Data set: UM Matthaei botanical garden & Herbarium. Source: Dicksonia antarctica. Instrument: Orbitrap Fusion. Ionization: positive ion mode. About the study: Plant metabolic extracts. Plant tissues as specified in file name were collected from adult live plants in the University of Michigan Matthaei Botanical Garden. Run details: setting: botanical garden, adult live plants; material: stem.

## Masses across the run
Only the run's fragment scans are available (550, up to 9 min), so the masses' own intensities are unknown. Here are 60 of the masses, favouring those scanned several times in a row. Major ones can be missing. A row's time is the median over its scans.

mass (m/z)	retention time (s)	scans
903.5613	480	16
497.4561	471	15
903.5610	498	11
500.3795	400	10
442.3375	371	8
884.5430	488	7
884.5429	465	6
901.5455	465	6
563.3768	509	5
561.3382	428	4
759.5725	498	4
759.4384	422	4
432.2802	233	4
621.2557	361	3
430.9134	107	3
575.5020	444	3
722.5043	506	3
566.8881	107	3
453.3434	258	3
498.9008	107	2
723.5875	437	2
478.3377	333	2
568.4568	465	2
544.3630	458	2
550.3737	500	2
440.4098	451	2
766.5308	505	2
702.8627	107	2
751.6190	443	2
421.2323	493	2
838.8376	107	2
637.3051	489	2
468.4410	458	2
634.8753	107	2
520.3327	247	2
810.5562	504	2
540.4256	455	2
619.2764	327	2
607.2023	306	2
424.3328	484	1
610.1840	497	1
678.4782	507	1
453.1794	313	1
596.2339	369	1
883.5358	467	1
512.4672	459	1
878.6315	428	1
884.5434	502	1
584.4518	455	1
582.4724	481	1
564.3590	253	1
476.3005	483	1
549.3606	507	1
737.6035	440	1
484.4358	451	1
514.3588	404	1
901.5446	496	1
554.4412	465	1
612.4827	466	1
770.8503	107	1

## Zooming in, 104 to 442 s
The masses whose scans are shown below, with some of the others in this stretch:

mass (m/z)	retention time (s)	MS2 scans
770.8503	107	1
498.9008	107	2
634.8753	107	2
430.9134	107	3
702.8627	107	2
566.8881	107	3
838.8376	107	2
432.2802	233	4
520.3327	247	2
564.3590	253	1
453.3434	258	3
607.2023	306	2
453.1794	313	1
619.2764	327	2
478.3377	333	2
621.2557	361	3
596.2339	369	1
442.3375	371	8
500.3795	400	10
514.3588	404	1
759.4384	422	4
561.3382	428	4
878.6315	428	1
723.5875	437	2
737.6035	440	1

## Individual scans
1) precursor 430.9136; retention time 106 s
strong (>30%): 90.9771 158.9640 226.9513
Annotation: Likely salt cluster ion.

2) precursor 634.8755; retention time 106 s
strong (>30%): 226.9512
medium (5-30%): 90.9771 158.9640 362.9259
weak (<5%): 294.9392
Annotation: Likely salt cluster ion.

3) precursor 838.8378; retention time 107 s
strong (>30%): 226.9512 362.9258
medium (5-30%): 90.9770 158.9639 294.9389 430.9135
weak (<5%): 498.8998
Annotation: Likely salt cluster ion. A better scan would help confirm this.

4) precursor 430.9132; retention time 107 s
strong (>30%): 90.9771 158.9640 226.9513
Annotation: Likely salt cluster ion.

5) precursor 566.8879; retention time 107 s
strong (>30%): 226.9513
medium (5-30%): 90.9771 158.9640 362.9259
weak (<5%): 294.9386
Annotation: Likely salt cluster ion.

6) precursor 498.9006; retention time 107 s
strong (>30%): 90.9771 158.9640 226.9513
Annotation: Likely salt cluster ion.

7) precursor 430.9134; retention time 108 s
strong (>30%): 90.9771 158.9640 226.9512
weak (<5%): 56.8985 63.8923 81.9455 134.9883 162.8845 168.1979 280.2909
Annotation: Likely salt cluster ion.

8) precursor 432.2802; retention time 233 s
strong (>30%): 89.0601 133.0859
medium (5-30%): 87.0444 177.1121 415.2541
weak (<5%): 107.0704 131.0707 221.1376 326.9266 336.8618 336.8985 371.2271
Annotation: [M+NH4]+ of C18H38O10, probably Nonaethylene glycol, OCCOCCOCCOCCOCCOCCOCCOCCOCCO.
Peak formulas, by exact mass:
  87.0444 = C4H7O2+
  89.0601 = C4H9O2+ (*CCOCCO)
  133.0859 = C6H13O3+ (*CCOCCOCCO)
  177.1121 = C8H17O4+ (*CCOCCOCCOCCO)
  221.1376 = C10H21O5+ (*CCOCCOCCOCCOCCO)
  415.2541 = C18H39O10+ loss of NH3
Candidates for C18H38O10 [M+NH4]+, with the chance of each:
  Nonaethylene glycol, OCCOCCOCCOCCOCCOCCOCCOCCOCCO (88%)
  other (12%)

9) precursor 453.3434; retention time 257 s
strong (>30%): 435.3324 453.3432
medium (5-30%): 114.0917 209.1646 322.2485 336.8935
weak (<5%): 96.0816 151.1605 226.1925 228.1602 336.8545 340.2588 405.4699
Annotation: [M+H]+ of C24H44N4O4; best candidate, uncertain: O=C1CCCCCNC(=O)CCCCCNC(=O)CCCCCNC(=O)CCCCCN1.
Peak formulas, by exact mass:
  114.0917 = C6H12NO+
  209.1646 = C12H21N2O+
  226.1925 = C12H24N3O+
  228.1602 = C12H22NO3+
  322.2485 = C18H32N3O2+
  340.2588 = C18H34N3O3+
  435.3324 = C24H43N4O3+ loss of H2O
  453.3432 = C24H45N4O4+ precursor
Candidates for C24H44N4O4 [M+H]+, with the chance of each:
  O=C1CCCCCNC(=O)CCCCCNC(=O)CCCCCNC(=O)CCCCCN1 (62%)
  other (38%)

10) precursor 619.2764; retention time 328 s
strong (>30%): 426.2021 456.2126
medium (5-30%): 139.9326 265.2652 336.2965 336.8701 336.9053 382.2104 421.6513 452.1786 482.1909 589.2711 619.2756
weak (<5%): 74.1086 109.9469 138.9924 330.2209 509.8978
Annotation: Best ion formula, uncertain: C33H39N4O8+. A better scan would help confirm this.
Peak formulas, by exact mass:
  330.2209 = C24H28N+
  382.2104 = C19H30N2O6+•
  426.2021 = C23H28N3O5+
  456.2126 = C24H30N3O6+
  482.1909 = C25H28N3O7+
  619.2756 = C33H39N4O8+ precursor

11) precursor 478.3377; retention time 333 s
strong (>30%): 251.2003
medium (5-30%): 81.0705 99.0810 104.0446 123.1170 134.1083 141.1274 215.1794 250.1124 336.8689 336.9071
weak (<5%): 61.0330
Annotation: Tentative formulas, best first: C24H48NO8+, score 0.78. If C24H48NO8+: assigned ions: 251.2003 C16H27O2+, 215.1794 C16H23+, 141.1274 C9H17O+, 123.1170 C9H15+, 99.0810 C6H11O+, 81.0705 C6H9+.

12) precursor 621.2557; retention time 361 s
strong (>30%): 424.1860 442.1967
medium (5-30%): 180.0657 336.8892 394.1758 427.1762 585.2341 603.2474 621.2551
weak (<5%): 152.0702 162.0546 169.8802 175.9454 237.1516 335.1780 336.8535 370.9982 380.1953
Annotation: The ion is C31H41O13+. A better scan would help confirm this.

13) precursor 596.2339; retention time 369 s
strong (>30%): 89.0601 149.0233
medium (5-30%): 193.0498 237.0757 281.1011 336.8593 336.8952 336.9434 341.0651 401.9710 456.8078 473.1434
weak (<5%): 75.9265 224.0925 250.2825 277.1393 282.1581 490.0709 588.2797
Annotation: Best ion formula, uncertain: C28H38NO13+. This ion alone may not settle the call.
Peak formulas, by exact mass:
  89.0601 = C4H9O2+
  149.0233 = C8H5O3+
  193.0498 = C10H9O4+
  224.0925 = C11H14NO4+
  237.0757 = C12H13O5+
  281.1011 = C14H17O6+

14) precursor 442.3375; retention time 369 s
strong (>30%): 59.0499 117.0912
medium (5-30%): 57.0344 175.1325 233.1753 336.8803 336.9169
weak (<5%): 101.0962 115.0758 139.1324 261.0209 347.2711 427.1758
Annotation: [M+NH4]+ of C21H44O8, probably PPG (7), CC(O)COC(C)COC(C)COC(C)COC(C)COC(C)COC(C)CO.
Peak formulas, by exact mass:
  57.0344 = C3H5O+
  59.0499 = C3H7O+
  101.0962 = C6H13O+
  115.0758 = C6H11O2+
  117.0912 = C6H13O2+
  175.1325 = C9H19O3+
  233.1753 = C12H25O4+
Candidates for C21H44O8 [M+NH4]+, with the chance of each:
  PPG (7), CC(O)COC(C)COC(C)COC(C)COC(C)COC(C)COC(C)CO (85%)
  CC(O)COCC(C)OCC(C)OCC(C)OCC(C)OCC(C)OCC(C)O (3%)
  other (12%)

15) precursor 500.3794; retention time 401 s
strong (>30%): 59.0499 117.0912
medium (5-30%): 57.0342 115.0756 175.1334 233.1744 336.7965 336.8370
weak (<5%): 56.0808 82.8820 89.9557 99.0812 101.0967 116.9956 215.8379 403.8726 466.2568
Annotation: [M+NH4]+ of C24H50O9, probably PPG (8), CC(O)COC(C)COC(C)COC(C)COC(C)COC(C)COC(C)COC(C)CO. Class: Organooxygen compounds.
Peak formulas, by exact mass:
  57.0342 = C3H5O+
  59.0499 = C3H7O+
  99.0812 = C6H11O+
  101.0967 = C6H13O+
  115.0756 = C6H11O2+
  117.0912 = C6H13O2+
  175.1334 = C9H19O3+
  233.1744 = C12H25O4+
Candidates for C24H50O9 [M+NH4]+, with the chance of each:
  PPG (8), CC(O)COC(C)COC(C)COC(C)COC(C)COC(C)COC(C)COC(C)CO (71%)
  CC(O)COC(C)COC(C)COC(C)COCC(C)OCC(C)OCC(C)OCC(C)O (6%)
  other (23%)

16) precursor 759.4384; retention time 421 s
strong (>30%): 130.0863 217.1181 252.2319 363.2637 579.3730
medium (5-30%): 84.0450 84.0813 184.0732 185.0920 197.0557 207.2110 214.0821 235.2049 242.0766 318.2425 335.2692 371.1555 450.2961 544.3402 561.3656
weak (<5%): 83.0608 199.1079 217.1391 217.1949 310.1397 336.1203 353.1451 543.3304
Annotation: Neutral losses: C6H12O6 to 579.3730. Low-mass fragments fit 84.0813 C5H10N+, 84.0450 C4H6NO+.

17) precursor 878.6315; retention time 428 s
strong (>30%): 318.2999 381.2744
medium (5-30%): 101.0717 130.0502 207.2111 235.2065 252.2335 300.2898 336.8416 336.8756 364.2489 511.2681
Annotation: Low-mass fragments fit 130.0502 C5H8NO3+, 101.0717 C4H9N2O+.

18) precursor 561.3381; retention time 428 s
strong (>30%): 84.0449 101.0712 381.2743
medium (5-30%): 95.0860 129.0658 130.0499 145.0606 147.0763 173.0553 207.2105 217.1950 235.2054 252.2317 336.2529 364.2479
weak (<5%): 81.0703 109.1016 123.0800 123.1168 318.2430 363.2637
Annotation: Likely formula C27H48N2O10 ([M+H]+, ion C27H49N2O10+).
Peak formulas, by exact mass:
  84.0449 = C4H6NO+
  95.0860 = C7H11+
  101.0712 = C4H9N2O+
  109.1016 = C8H13+
  129.0658 = C5H9N2O2+
  130.0499 = C5H8NO3+
  145.0606 = C5H9N2O3+
  147.0763 = C5H11N2O3+
  173.0553 = C6H9N2O4+
  207.2105 = C15H27+
  217.1950 = C16H25+
  235.2054 = C16H27O+
  252.2317 = C16H30NO+
  336.2529 = C20H34NO3+
  364.2479 = C21H34NO4+
  381.2743 = C21H37N2O4+

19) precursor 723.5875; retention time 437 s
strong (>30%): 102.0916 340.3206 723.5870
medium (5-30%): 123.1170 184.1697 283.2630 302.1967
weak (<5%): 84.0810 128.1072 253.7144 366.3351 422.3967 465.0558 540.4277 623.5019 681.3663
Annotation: Likely formula C42H78N2O7 ([M+H]+, ion C42H79N2O7+).
Peak formulas, by exact mass:
  102.0916 = C5H12NO+
  123.1170 = C9H15+
  184.1697 = C11H22NO+
  283.2630 = C18H35O2+
  302.1967 = C15H28NO5+
  340.3206 = C21H42NO2+
  723.5870 = C42H79N2O7+ precursor
Candidates for C42H78N2O7 [M+H]+, with the chance of each:
  CCCCCCCCCCCCCCCC(=O)OCCN1C(C)(C)CC(OC(=O)CCC(=O)OC2CC(C)(C)N(CCO)C(C)(C)C2)CC1(C)C (in silico) (19%)
  other (81%)

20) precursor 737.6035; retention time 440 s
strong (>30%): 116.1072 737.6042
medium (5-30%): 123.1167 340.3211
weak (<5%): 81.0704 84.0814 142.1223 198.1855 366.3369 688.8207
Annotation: Tentative formulas, best first: C43H81N2O7+, score 0.57. If C43H81N2O7+: assigned ions: 340.3211 C21H42NO2+, 198.1855 C12H24NO+, 123.1167 C9H15+, 116.1072 C6H14NO+, 84.0814 C5H10N+.

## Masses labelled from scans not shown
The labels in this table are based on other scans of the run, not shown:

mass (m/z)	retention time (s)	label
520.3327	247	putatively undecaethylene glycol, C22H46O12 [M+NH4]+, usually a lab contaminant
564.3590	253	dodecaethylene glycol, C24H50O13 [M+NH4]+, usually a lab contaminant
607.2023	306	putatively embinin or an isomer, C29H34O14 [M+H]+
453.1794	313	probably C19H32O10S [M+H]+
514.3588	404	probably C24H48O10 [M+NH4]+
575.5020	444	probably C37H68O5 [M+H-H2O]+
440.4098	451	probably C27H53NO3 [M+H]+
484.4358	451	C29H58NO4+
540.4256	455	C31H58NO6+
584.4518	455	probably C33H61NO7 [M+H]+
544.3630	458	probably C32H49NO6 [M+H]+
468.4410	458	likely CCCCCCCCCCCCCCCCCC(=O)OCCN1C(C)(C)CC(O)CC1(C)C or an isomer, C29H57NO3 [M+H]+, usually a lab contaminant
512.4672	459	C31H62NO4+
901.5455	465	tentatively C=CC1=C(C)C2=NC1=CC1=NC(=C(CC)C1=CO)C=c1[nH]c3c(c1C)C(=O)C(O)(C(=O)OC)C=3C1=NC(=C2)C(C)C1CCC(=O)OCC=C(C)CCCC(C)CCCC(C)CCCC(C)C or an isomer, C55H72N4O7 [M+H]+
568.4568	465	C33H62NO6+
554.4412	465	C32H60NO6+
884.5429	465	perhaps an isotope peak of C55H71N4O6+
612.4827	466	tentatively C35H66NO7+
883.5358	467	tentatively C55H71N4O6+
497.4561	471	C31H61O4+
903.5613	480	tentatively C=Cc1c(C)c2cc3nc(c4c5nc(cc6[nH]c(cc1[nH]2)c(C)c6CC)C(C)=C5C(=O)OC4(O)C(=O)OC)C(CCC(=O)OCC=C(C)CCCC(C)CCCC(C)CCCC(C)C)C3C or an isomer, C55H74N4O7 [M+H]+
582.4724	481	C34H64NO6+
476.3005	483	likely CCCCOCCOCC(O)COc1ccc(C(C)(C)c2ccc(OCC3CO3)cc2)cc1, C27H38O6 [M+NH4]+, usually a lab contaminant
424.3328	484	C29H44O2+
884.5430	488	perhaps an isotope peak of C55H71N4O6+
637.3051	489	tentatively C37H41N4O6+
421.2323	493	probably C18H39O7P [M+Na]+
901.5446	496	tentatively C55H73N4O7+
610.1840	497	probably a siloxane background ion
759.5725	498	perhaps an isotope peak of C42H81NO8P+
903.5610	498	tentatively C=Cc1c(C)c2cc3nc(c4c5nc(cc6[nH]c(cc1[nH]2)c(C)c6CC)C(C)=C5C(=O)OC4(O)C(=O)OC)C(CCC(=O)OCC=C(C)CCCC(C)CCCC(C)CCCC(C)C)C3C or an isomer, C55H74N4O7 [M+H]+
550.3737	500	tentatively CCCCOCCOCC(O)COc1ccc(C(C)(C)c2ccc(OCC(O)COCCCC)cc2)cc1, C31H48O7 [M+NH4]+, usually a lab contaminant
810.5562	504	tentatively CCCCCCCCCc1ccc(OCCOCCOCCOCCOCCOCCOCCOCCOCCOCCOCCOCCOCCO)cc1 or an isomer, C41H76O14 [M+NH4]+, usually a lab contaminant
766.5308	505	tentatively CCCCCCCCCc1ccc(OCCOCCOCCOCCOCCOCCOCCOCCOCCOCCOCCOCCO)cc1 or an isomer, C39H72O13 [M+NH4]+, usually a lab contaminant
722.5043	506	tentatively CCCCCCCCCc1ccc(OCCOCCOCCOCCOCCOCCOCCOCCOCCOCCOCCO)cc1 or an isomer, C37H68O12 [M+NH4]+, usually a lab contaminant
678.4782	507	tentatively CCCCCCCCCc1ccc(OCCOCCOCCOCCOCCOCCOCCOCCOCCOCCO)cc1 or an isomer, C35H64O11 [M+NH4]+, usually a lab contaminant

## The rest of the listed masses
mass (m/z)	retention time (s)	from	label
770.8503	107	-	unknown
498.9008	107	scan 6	probably a salt cluster ion
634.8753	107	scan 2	probably a salt cluster ion
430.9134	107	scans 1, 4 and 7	probably a salt cluster ion
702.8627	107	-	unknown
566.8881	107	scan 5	probably a salt cluster ion
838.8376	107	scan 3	probably a salt cluster ion
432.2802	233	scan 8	likely Nonaethylene glycol, C18H38O10 [M+NH4]+, usually a lab contaminant
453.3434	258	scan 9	tentatively O=C1CCCCCNC(=O)CCCCCNC(=O)CCCCCNC(=O)CCCCCN1, C24H44N4O4 [M+H]+, usually a lab contaminant
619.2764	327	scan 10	tentatively C33H39N4O8+
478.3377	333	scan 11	unknown
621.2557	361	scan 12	probably C31H41O13+
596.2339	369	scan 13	tentatively C28H38NO13+
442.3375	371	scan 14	likely PPG (7), C21H44O8 [M+NH4]+, usually a lab contaminant
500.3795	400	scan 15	likely PPG (8), C24H50O9 [M+NH4]+, usually a lab contaminant
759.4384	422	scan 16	unknown
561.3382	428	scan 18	probably C27H48N2O10 [M+H]+
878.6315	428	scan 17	unknown
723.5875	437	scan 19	probably C42H78N2O7 [M+H]+
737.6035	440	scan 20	unknown
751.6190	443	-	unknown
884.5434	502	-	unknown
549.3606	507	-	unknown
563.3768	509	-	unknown